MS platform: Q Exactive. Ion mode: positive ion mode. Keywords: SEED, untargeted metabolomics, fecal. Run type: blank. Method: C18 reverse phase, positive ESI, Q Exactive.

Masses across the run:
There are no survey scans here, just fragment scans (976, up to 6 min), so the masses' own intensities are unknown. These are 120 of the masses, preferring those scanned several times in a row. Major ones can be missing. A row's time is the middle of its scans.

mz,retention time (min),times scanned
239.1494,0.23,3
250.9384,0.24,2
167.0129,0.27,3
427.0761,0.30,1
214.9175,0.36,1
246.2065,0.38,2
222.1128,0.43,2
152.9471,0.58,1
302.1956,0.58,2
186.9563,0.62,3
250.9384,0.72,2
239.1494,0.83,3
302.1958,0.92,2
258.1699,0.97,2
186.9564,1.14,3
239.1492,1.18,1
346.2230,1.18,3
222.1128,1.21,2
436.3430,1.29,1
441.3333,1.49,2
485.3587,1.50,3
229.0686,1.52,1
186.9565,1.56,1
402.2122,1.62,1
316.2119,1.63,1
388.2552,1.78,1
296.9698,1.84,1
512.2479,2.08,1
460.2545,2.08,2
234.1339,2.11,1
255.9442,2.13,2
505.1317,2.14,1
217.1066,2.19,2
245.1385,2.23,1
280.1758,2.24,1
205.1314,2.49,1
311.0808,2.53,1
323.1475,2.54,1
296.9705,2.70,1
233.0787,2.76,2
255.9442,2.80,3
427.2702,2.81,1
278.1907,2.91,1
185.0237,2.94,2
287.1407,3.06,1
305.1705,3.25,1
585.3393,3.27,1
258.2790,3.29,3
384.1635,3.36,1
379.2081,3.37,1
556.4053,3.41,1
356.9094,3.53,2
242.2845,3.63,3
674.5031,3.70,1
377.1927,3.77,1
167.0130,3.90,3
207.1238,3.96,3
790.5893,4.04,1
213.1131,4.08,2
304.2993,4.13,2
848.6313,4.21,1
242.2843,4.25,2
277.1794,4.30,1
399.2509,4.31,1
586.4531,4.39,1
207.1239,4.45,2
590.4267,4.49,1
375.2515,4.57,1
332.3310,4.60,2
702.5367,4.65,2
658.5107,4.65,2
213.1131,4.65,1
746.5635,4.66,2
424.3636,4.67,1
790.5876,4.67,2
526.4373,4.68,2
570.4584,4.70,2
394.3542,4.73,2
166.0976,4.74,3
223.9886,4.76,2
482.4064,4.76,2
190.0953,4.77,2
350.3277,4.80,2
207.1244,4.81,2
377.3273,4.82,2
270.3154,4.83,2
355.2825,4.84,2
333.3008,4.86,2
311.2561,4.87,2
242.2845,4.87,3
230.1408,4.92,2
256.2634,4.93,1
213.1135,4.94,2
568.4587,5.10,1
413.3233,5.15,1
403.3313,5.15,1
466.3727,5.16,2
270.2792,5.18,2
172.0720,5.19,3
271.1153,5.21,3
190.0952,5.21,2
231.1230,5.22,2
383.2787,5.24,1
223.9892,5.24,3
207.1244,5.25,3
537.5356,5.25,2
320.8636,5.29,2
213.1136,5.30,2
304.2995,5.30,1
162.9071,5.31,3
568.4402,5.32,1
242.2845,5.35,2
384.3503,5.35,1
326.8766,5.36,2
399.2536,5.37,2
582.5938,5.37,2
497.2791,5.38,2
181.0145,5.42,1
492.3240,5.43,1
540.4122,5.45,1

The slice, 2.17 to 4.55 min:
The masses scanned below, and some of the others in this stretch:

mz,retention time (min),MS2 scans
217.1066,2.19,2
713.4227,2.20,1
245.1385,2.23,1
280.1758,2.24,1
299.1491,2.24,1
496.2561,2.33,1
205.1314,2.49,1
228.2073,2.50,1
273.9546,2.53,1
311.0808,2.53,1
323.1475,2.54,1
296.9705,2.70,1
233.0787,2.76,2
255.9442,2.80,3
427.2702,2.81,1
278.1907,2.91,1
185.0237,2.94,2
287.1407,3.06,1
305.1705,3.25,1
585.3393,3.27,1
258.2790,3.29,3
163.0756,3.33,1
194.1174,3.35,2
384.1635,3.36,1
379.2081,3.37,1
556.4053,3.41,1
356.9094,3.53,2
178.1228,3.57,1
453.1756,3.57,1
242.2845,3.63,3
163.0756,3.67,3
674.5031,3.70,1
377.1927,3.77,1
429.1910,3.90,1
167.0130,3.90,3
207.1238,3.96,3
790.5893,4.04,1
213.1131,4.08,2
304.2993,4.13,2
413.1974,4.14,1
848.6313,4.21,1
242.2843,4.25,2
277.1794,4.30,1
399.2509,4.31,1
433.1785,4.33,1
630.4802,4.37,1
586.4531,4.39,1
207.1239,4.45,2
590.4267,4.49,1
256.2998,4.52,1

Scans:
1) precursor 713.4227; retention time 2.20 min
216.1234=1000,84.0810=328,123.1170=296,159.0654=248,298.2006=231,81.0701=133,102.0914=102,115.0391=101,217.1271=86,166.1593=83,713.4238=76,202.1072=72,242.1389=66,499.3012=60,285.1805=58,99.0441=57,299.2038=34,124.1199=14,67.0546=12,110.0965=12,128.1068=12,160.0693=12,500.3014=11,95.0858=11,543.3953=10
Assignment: Best ion formula, uncertain: C36H61N2O12+. Confidence 0.67.
Peak formulas, by exact mass:
  m/z 713.4238 C36H61N2O12+ precursor
  m/z 499.3012 C25H43N2O8+
  m/z 298.2006 C16H28NO4+
  m/z 285.1805 C14H25N2O4+
  m/z 242.1389 C12H20NO4+
  m/z 216.1234 C10H18NO4+
  m/z 202.1072 C9H16NO4+
  m/z 166.1593 C11H20N+
  m/z 159.0654 C7H11O4+
  m/z 123.1170 C9H15+
  m/z 115.0391 C5H7O3+
  m/z 102.0914 C5H12NO+
  m/z 99.0441 C5H7O2+
  m/z 84.0810 C5H10N+
  m/z 81.0701 C6H9+

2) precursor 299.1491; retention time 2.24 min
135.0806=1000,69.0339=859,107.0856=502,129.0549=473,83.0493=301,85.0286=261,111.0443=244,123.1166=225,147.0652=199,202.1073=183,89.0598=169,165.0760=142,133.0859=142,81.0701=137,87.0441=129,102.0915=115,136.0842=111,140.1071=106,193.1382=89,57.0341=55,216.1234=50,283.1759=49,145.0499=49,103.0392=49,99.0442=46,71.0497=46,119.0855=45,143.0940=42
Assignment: C15H23O6+; most likely C15H22O6 as [M+H]+. No structure assigned. Confidence 0.95.
Peak formulas, by exact mass:
  m/z 165.0760 C6H13O5+
  m/z 147.0652 C6H11O4+
  m/z 145.0499 C6H9O4+
  m/z 135.0806 C9H11O+
  m/z 133.0859 C6H13O3+
  m/z 129.0549 C6H9O3+
  m/z 123.1166 C9H15+
  m/z 119.0855 C9H11+
  m/z 111.0443 C6H7O2+
  m/z 107.0856 C8H11+
  m/z 103.0392 C4H7O3+
  m/z 99.0442 C5H7O2+
  m/z 89.0598 C4H9O2+
  m/z 87.0441 C4H7O2+
  m/z 85.0286 C4H5O2+
  m/z 83.0493 C5H7O+
  m/z 81.0701 C6H9+
  m/z 71.0497 C4H7O+
  m/z 69.0339 C4H5O+
  m/z 57.0341 C3H5O+
Candidates for C15H22O6 [M+H]+, with the chance of each:
  Cc1ccc(C2OCC(O)C(C(O)C(O)CO)O2)cc1C (0.14)
  Cc1ccc(C2OC(CO)C(O)C(C(O)CO)O2)cc1C (0.11)
  Cc1ccc(C2OCC(O)C(C(O)C(O)CO)O2)c(C)c1 (0.05)
  not listed (0.70)

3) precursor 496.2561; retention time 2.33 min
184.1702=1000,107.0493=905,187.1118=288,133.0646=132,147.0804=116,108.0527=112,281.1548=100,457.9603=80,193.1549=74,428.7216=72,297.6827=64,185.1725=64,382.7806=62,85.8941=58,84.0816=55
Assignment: Composition C25H38NO9+; not identified further. Confidence 1.00.
Peak formulas, by exact mass:
  m/z 187.1118 C13H15O+
  m/z 184.1702 C11H22NO+
  m/z 147.0804 C10H11O+
  m/z 133.0646 C9H9O+
  m/z 107.0493 C7H7O+

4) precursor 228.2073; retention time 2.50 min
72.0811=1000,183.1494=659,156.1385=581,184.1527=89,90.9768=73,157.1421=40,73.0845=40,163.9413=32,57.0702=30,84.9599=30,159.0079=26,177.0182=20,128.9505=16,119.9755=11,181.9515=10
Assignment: Composition C12H26N3O+; not identified further. Confidence 0.92.
Peak formulas, by exact mass:
  m/z 183.1494 C10H19N2O+
  m/z 156.1385 C9H18NO+
  m/z 72.0811 C4H10N+

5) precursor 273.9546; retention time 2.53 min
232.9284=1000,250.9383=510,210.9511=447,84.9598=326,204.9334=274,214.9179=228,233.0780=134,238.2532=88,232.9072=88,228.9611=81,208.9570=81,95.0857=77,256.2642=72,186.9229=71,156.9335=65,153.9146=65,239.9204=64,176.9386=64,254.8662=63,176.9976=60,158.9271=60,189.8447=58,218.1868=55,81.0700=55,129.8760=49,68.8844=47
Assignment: Reads as inorganic or metal-containing ion. Confidence 0.80.

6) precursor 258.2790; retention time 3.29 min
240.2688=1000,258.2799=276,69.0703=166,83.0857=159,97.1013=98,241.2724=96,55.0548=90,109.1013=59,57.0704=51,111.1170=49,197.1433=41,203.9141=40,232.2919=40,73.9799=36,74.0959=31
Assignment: C16H36NO+; most likely C16H35NO as [M+H]+. No structure assigned. Confidence 0.98.
Peak formulas, by exact mass:
  m/z 258.2799 C16H36NO+ precursor
  m/z 240.2688 C16H34N+
  m/z 111.1170 C8H15+
  m/z 109.1013 C8H13+
  m/z 97.1013 C7H13+
  m/z 83.0857 C6H11+
  m/z 69.0703 C5H9+
  m/z 57.0704 C4H9+
  m/z 55.0548 C4H7+
Candidates for C16H35NO [M+H]+, with the chance of each:
  1-aminohexadecan-2-ol, CCCCCCCCCCCCCCC(O)CN (0.22)
  CCCCCCCCCCCCC(O)CCCN (in silico) (0.03)
  not listed (0.75)

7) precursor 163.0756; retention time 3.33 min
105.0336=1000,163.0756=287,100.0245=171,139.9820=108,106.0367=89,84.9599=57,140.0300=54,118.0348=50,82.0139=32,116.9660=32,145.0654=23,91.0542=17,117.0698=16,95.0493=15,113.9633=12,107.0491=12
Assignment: Composition C10H11O2+; not identified further. May be an in-source fragment. Confidence 1.00.
Peak formulas, by exact mass:
  m/z 163.0756 C10H11O2+ precursor
  m/z 105.0336 C7H5O+

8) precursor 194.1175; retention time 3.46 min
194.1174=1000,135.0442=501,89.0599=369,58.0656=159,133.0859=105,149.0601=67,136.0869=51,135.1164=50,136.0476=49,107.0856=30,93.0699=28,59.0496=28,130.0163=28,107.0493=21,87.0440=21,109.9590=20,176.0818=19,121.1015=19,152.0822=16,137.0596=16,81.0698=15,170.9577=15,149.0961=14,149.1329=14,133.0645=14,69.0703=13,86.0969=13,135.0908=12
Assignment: Composition C11H16NO2+; not identified further. Confidence 1.00.
Peak formulas, by exact mass:
  m/z 194.1174 C11H16NO2+ precursor
  m/z 149.0601 C9H9O2+
  m/z 135.1164 C10H15+
  m/z 135.0442 C8H7O2+
  m/z 107.0856 C8H11+
  m/z 107.0493 C7H7O+
  m/z 93.0699 C7H9+
  m/z 87.0440 C4H7O2+
  m/z 59.0496 C3H7O+
  m/z 58.0656 C3H8N+
Candidates for C11H16NO2 [M]+, with the chance of each:
  (4-carboxyphenyl)methyl-trimethylazanium, C[N+](C)(C)Cc1ccc(C(=O)O)cc1 (0.15)
  not listed (0.85)

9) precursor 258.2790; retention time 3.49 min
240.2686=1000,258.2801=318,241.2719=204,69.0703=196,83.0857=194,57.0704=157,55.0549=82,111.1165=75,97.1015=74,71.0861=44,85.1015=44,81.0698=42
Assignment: C16H36NO+; most likely C16H35NO as [M+H]+. No structure assigned. Confidence 0.99.
Peak formulas, by exact mass:
  m/z 258.2801 C16H36NO+ precursor
  m/z 240.2686 C16H34N+
  m/z 111.1165 C8H15+
  m/z 97.1015 C7H13+
  m/z 85.1015 C6H13+
  m/z 83.0857 C6H11+
  m/z 81.0698 C6H9+
  m/z 71.0861 C5H11+
  m/z 69.0703 C5H9+
  m/z 57.0704 C4H9+
  m/z 55.0549 C4H7+
Candidates for C16H35NO [M+H]+, with the chance of each:
  1-aminohexadecan-2-ol, CCCCCCCCCCCCCCC(O)CN (0.22)
  CCCCCCCCCCCCC(O)CCCN (in silico) (0.03)
  not listed (0.75)

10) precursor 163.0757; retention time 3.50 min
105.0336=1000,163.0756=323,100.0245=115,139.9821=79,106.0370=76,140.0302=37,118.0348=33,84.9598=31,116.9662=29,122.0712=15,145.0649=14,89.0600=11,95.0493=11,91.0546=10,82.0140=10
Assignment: Composition C10H11O2+; not identified further. May be an in-source fragment. Confidence 0.94.
Peak formulas, by exact mass:
  m/z 163.0756 C10H11O2+ precursor
  m/z 105.0336 C7H5O+

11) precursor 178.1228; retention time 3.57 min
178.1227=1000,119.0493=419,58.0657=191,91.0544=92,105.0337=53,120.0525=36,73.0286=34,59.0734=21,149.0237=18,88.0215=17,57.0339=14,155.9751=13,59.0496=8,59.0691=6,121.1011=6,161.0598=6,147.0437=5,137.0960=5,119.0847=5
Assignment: Composition C11H16NO+; not identified further. Confidence 1.00. Likely class: Benzene and substituted derivatives.
Peak formulas, by exact mass:
  m/z 178.1227 C11H16NO+ precursor
  m/z 119.0493 C8H7O+
  m/z 105.0337 C7H5O+
  m/z 91.0544 C7H7+
  m/z 58.0657 C3H8N+
Candidates for C11H16NO [M]+, with the chance of each:
  (3-formylphenyl)methyl-trimethylazanium, C[N+](C)(C)Cc1cccc(C=O)c1 (0.34)
  (2-formylphenyl)methyl-trimethylazanium, C[N+](C)(C)Cc1ccccc1C=O (0.27)
  trimethyl(phenacyl)azanium, C[N+](C)(C)CC(=O)c1ccccc1 (0.16)
  (4-formylphenyl)methyl-trimethylazanium, C[N+](C)(C)Cc1ccc(C=O)cc1 (0.04)
  not listed (0.19)

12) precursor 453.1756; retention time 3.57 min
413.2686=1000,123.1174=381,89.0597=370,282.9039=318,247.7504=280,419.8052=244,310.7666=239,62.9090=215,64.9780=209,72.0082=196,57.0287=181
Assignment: Fragments with one fitting formula: 123.1174 C9H15+, 89.0597 C4H9O2+, 72.0082 C2H2NO2+.

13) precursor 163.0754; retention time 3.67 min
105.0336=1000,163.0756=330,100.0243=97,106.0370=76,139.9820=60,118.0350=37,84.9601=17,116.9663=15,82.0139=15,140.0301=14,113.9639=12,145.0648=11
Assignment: Composition C10H11O2+; not identified further. Confidence 0.94.
Peak formulas, by exact mass:
  m/z 163.0756 C10H11O2+ precursor
  m/z 105.0336 C7H5O+
Candidates, with the chance of each:
  3-hydroxypropyl benzoate, O=C(OCCCO)c1ccccc1 as [M+H-H2O]+ (0.05)
  Benzoylacetone, CC(=O)CC(=O)c1ccccc1 as [M+H]+ (0.05)
  Allyl benzoate, C=CCOC(=O)c1ccccc1 as [M+H]+ (0.04)
  not listed (0.86)

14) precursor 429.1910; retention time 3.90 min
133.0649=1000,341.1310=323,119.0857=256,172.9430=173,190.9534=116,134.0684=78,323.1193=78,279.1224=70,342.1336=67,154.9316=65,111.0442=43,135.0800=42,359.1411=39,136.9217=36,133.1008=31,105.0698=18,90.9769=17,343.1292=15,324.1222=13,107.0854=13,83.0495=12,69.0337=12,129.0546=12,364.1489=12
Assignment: Best ion formula, uncertain: C24H29O7+. This ion alone may not settle the call. Confidence 0.72.
Peak formulas, by exact mass:
  m/z 279.1224 C15H19O5+
  m/z 135.0800 C9H11O+
  m/z 133.0649 C9H9O+
  m/z 119.0857 C9H11+
  m/z 111.0442 C6H7O2+

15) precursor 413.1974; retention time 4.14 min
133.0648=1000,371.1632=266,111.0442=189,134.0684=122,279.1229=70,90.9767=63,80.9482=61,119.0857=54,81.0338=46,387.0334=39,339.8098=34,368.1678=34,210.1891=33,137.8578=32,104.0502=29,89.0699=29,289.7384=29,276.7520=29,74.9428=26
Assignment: Formula candidates: C25H25N4O2+, score 0.24. Fragments with one fitting formula: 119.0857 C9H11+, 111.0442 C6H7O2+.

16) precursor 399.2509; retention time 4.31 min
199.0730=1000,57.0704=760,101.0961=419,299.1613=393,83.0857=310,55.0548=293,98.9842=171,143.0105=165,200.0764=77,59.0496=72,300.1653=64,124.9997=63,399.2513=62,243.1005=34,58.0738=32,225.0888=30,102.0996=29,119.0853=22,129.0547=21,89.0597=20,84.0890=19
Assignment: [M+H]+ of C18H39O7P, probably Tri(butoxyethyl)phosphate, CCCCOCCOP(=O)(OCCOCCCC)OCCOCCCC. Confidence 0.86. Likely class: Organic phosphoric acids and derivatives.
Peak formulas, by exact mass:
  m/z 399.2513 C18H40O7P+ precursor
  m/z 299.1613 C12H28O6P+ (piece *OP(=O)(OCCOCCCC)OCCOCCCC)
  m/z 199.0730 C6H16O5P+
  m/z 143.0105 C2H8O5P+
  m/z 124.9997 C2H6O4P+
  m/z 101.0961 C6H13O+ (piece *CCOCCCC)
  m/z 98.9842 H4O4P+
  m/z 83.0857 C6H11+
  m/z 59.0496 C3H7O+
  m/z 57.0704 C4H9+ (piece *CCCC)
  m/z 55.0548 C4H7+
Candidates for C18H39O7P [M+H]+, with the chance of each:
  Tri(butoxyethyl)phosphate, CCCCOCCOP(=O)(OCCOCCCC)OCCOCCCC (0.86)
  not listed (0.14)

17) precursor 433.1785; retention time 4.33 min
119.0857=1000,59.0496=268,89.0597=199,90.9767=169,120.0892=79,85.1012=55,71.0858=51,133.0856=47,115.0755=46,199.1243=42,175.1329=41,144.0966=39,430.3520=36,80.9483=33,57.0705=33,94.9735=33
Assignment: Fragments with one fitting formula: 119.0857 C9H11+, 89.0597 C4H9O2+, 85.1012 C6H13+, 71.0858 C5H11+, 59.0496 C3H7O+.

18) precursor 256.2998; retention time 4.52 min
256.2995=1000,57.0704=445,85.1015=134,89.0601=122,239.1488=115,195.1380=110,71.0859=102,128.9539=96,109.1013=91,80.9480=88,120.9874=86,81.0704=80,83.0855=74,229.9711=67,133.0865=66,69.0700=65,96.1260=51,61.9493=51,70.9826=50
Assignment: Composition C17H38N+; not identified further. This scan alone may not settle the call.

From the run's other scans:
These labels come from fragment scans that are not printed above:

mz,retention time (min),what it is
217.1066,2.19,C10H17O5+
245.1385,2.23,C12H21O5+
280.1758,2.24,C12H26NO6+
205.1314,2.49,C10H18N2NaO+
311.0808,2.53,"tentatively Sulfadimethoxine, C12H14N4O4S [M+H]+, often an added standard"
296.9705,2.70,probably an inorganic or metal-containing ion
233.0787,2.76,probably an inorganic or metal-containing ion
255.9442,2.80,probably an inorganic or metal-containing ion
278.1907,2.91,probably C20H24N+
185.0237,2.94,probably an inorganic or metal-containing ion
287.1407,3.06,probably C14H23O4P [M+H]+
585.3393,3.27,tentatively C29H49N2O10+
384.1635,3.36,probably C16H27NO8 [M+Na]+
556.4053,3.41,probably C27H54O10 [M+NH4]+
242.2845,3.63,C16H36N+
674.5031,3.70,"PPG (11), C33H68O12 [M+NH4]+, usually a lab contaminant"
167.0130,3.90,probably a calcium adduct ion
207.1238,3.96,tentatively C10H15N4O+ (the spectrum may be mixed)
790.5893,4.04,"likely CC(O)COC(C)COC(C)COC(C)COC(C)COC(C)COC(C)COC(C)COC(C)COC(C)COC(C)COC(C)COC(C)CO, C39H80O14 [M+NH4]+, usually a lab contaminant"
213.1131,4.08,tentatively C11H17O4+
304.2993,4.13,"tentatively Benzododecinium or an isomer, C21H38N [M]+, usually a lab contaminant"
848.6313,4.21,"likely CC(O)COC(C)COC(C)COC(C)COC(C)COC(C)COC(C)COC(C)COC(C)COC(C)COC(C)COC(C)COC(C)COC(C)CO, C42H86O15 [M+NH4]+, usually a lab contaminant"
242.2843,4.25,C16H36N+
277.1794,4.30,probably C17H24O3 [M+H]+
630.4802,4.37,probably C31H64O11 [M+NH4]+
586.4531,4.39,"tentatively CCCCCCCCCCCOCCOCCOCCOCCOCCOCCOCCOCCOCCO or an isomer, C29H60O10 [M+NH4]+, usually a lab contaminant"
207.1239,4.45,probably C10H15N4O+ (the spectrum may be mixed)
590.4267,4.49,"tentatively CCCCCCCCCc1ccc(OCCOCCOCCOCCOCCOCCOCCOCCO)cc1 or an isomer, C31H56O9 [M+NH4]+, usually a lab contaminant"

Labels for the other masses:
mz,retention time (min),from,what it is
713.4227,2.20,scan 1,tentatively C36H61N2O12+
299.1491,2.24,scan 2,probably C15H22O6 [M+H]+
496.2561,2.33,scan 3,C25H38NO9+
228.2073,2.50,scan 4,C12H26N3O+
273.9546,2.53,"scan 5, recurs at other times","probably an inorganic or metal-containing ion (perhaps background, or a peak's tail)"
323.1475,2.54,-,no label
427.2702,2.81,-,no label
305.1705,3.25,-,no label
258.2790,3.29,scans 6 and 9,probably C16H35NO [M+H]+
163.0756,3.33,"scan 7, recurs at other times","C10H11O2+ (perhaps background, or a peak's tail)"
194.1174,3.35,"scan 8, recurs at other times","C11H16NO2+ (perhaps background, or a peak's tail)"
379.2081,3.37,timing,probably [M+NH4]+ of the molecule that gives 384.1635 (C16H27NO8)
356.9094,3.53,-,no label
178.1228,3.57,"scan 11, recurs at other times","C11H16NO+ (perhaps background, or a peak's tail)"
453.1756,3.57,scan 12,no label
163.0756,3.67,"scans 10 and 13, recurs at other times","C10H11O2+ (perhaps background, or a peak's tail)"
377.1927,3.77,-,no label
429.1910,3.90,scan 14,tentatively C24H29O7+
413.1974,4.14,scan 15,no label
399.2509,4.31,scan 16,"likely Tri(butoxyethyl)phosphate, C18H39O7P [M+H]+, usually a lab contaminant"
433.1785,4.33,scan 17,no label
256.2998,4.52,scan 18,probably C17H38N+

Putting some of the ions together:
- At 3.36 min, 2 masses probably come from one molecule, C16H27NO8: 384.1635 [M+Na]+ and 379.2081 [M+NH4]+.